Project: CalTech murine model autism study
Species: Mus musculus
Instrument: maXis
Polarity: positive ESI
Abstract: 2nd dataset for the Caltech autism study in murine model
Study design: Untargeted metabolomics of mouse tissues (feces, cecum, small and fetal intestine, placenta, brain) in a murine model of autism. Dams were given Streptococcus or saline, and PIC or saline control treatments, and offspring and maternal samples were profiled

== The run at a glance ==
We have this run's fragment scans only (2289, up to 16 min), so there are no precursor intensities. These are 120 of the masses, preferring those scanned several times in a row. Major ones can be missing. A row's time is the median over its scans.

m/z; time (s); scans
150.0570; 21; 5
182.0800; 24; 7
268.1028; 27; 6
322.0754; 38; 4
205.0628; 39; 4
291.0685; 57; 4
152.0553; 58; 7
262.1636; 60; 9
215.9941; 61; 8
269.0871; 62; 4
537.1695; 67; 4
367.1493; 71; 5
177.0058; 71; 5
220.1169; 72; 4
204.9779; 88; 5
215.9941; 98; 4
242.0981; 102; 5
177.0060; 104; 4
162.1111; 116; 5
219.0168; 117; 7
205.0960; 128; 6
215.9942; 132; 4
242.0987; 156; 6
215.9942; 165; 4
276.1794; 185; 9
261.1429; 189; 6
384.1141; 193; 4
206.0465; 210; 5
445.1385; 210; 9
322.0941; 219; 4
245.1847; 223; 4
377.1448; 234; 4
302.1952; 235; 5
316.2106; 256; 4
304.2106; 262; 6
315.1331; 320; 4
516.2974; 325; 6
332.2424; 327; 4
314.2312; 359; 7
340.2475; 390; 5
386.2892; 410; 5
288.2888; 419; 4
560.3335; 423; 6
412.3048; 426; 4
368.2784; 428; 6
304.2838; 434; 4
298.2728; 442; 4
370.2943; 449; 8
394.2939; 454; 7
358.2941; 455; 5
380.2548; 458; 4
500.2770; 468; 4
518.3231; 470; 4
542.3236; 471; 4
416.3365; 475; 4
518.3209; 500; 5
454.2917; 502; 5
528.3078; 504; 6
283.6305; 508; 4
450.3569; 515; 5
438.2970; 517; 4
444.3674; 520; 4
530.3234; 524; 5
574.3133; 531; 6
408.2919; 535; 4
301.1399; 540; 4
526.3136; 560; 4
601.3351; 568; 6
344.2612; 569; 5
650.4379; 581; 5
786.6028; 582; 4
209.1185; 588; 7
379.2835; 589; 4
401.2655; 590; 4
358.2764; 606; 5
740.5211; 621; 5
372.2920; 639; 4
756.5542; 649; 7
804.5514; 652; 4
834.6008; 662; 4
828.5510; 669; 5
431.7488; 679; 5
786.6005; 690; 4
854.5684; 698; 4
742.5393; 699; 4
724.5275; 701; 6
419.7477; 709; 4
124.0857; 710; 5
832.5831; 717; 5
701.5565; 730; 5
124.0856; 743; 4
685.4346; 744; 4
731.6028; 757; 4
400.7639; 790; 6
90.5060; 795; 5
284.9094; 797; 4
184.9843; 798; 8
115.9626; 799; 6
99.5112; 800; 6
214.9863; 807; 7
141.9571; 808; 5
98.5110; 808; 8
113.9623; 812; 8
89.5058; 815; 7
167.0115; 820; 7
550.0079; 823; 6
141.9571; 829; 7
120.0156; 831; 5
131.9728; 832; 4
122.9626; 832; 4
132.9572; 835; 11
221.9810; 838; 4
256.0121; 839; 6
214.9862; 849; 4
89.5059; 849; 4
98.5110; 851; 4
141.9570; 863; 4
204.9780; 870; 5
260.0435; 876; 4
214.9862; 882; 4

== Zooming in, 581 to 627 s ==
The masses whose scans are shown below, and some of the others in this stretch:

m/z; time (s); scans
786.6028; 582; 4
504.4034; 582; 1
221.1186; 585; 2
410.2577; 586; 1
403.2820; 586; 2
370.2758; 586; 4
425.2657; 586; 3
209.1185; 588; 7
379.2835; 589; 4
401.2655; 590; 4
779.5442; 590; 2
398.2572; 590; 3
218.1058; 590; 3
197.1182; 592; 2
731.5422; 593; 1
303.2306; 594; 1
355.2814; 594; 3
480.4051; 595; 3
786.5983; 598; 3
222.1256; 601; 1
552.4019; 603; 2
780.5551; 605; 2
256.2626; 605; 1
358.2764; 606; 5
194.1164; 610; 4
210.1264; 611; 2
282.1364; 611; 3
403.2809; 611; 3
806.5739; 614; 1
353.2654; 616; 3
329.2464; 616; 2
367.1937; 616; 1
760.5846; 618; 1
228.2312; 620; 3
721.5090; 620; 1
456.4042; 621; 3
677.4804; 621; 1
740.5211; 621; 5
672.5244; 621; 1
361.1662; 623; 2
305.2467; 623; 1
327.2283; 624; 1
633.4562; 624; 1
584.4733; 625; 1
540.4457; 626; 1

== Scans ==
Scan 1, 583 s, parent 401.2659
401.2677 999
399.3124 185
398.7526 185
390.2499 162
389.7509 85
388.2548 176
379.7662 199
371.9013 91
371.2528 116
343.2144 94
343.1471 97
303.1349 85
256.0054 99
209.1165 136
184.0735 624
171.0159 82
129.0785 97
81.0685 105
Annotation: Neutral losses: CH2O to 371.2528. Small ions: 81.0685 C6H9+.

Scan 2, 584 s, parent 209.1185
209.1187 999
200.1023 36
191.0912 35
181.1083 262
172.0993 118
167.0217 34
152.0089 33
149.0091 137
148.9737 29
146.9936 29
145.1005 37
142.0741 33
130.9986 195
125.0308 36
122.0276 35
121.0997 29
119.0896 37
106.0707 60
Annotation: Small ions: 145.1005 C11H13+.

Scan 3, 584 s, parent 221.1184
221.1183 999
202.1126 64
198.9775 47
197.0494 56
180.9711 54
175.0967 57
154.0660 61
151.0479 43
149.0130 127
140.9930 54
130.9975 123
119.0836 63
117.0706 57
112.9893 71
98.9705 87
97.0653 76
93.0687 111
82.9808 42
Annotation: No annotation.

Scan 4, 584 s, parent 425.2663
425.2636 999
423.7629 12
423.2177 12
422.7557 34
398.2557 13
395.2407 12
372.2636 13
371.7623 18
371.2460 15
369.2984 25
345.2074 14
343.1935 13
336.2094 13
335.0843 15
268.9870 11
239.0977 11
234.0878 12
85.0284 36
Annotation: Ion formula probably C25H38NaO4+. This ion alone may not settle the call.

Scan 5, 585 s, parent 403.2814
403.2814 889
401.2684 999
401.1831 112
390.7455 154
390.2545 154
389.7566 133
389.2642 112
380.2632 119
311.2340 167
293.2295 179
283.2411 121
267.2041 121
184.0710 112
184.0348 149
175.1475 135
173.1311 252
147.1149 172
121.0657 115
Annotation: Ion formula probably C25H39O4+. This scan alone may not settle the call.

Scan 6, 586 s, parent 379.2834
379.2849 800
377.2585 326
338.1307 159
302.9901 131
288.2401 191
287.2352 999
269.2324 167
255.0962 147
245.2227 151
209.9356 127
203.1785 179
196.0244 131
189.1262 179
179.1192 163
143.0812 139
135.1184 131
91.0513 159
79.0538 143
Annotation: Small ions: 79.0538 C6H7+.

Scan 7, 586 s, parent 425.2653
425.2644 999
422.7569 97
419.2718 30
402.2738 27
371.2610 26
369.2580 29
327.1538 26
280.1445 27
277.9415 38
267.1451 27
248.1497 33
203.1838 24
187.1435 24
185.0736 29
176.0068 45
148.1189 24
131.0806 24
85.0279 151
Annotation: Ion formula probably C25H38NaO4+. This ion alone may not settle the call.

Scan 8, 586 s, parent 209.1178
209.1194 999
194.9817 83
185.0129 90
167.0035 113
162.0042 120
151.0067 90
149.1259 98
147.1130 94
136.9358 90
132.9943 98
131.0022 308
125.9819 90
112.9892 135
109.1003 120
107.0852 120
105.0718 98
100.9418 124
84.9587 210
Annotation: Small ions: 109.1003 C8H13+, 107.0852 C8H11+.

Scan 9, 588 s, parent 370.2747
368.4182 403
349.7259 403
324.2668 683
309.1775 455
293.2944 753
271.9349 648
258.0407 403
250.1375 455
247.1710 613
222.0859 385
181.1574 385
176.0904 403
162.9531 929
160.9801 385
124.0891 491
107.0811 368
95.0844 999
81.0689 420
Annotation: Neutral losses: CH2O2 to 324.2668. Small ions: 95.0844 C7H11+, 81.0689 C6H9+.

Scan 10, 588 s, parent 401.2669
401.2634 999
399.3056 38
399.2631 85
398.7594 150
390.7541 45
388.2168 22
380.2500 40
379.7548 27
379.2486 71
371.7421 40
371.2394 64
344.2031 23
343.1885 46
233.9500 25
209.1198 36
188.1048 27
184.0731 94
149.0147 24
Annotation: No confident match or formula.

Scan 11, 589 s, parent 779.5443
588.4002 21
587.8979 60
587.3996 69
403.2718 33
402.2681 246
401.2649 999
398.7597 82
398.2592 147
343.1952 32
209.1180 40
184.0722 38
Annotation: Ion formula probably C46H76NaO8+. This scan alone may not settle the call.

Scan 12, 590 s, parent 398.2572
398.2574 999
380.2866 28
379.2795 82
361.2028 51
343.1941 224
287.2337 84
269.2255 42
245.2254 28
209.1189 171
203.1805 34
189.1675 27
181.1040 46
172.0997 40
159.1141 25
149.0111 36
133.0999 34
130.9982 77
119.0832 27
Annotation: Small ions: 133.0999 C10H13+.

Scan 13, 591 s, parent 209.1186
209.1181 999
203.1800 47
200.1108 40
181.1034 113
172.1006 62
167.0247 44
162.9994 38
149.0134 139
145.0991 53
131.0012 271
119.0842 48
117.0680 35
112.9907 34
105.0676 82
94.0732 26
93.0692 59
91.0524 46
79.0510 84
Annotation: Unknown.

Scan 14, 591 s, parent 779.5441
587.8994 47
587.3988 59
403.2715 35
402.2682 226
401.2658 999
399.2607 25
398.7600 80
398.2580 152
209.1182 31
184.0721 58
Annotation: A weak lead: MG 20:4, C23H38O4, [2M+Na]+. This ion alone may not settle the call.

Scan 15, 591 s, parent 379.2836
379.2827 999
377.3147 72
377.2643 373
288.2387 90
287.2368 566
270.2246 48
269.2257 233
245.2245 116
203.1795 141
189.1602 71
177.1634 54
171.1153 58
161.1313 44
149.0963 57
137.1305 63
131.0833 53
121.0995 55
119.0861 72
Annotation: Appears at about the same time as scan 14, and the two masses fit one molecule, C23H38O4, as [2M+Na]+ there and [M+H]+ here. So this ion is probably C23H39O4+.
Annotated peaks: 121.0995 = C9H13+; 161.1313 = C12H17+; 171.1153 = C13H15+; 177.1634 = C13H21+; 245.2245 = C18H29+ (loss of C5H10O4); 269.2257 = C20H29+; 287.2368 = C20H31O+ (loss of C3H8O3); 379.2827 = C23H39O4+ precursor

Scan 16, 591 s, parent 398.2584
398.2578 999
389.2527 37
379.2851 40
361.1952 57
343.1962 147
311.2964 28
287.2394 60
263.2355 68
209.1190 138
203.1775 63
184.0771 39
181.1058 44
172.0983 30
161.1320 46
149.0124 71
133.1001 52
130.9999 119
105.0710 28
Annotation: Small ions: 161.1320 C12H17+, 133.1001 C10H13+.

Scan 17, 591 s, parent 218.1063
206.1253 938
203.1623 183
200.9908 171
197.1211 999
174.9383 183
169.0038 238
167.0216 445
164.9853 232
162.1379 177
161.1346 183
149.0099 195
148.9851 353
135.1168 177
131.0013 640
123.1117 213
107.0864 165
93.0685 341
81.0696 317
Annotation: Small ions: 81.0696 C6H9+.

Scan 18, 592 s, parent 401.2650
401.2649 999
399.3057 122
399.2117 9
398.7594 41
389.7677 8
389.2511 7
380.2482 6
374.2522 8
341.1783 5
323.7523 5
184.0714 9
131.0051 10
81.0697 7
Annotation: Appears at about the same time as scan 14, and together they fit one molecule, C23H38O4, as [2M+Na]+ there and [M+Na]+ here. That would make the ion C23H38NaO4+.

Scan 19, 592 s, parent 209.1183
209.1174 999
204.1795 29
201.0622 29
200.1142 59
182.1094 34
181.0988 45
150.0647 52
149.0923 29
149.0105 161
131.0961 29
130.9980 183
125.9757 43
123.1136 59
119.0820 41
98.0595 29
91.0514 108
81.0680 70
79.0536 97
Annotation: Small ions: 79.0536 C6H7+.

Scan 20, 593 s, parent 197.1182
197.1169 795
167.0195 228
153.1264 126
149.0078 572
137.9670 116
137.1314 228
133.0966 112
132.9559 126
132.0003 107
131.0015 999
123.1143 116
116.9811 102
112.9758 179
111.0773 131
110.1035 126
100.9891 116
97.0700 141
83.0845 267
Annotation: Small ions: 83.0845 C6H11+.

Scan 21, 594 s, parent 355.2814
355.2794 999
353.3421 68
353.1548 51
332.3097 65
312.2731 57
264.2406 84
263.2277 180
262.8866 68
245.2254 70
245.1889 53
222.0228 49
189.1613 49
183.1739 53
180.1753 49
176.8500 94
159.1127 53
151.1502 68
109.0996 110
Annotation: Neutral losses: HNCO to 312.2731.

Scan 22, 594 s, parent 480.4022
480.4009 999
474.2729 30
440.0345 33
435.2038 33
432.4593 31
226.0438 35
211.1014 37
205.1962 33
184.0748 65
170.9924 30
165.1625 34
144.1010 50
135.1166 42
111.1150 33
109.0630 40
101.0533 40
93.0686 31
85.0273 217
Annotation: Small ions: 165.1625 C12H21+, 135.1166 C10H15+, 93.0686 C7H9+, 85.0273 C4H5O2+.

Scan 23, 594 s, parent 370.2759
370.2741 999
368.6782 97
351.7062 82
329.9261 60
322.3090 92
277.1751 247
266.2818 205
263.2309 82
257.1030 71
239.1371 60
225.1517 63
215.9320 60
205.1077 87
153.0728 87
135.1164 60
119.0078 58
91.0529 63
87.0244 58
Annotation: Small ions: 135.1164 C10H15+, 91.0529 C7H7+.

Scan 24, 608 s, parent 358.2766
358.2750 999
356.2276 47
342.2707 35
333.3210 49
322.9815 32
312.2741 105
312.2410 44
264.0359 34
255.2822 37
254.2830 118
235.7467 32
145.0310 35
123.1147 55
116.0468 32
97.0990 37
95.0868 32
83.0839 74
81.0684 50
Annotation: Ion formula probably C20H40NO2S+.

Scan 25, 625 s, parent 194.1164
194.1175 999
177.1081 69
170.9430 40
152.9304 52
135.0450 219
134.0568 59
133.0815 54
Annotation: Ion formula probably C11H16NO2+.

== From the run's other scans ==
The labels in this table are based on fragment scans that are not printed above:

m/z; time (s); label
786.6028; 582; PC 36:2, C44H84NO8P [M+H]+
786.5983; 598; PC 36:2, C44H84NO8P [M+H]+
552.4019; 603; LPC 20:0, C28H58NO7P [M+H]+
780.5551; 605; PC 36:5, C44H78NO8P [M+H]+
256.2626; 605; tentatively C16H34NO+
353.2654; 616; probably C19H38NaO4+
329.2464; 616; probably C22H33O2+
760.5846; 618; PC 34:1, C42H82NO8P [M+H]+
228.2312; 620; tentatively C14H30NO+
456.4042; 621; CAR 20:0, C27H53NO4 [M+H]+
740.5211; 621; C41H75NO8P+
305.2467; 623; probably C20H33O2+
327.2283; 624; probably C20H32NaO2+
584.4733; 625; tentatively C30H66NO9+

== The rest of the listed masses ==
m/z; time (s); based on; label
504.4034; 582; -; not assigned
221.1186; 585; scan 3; not assigned
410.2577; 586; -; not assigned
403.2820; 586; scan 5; tentatively C25H39O4+
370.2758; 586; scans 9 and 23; not assigned
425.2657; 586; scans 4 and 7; tentatively C25H38NaO4+
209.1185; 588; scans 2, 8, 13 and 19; not assigned
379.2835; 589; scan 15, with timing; probably [M+H]+ of the molecule that gives 779.5442 (tentatively MG 20:4)
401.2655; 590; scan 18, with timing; probably [M+Na]+ of the molecule that gives 779.5442 (tentatively MG 20:4)
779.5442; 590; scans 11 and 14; tentatively MG 20:4, C23H38O4 [2M+Na]+
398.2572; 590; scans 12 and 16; not assigned
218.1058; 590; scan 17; not assigned
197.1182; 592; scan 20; not assigned
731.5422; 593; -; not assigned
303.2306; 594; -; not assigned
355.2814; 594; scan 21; not assigned
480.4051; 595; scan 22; not assigned
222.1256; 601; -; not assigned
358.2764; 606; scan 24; tentatively C20H40NO2S+
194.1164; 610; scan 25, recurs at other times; tentatively C11H16NO2+ (perhaps background, or a peak's tail)
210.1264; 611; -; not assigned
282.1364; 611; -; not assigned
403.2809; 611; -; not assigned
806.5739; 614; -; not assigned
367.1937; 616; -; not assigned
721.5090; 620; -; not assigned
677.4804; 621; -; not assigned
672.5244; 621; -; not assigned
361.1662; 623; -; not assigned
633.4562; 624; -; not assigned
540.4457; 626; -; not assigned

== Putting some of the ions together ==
- At 590 s, 3 masses probably come from one molecule, tentatively MG 20:4 (C23H38O4): 779.5442 [2M+Na]+, 379.2835 [M+H]+ and 401.2655 [M+Na]+.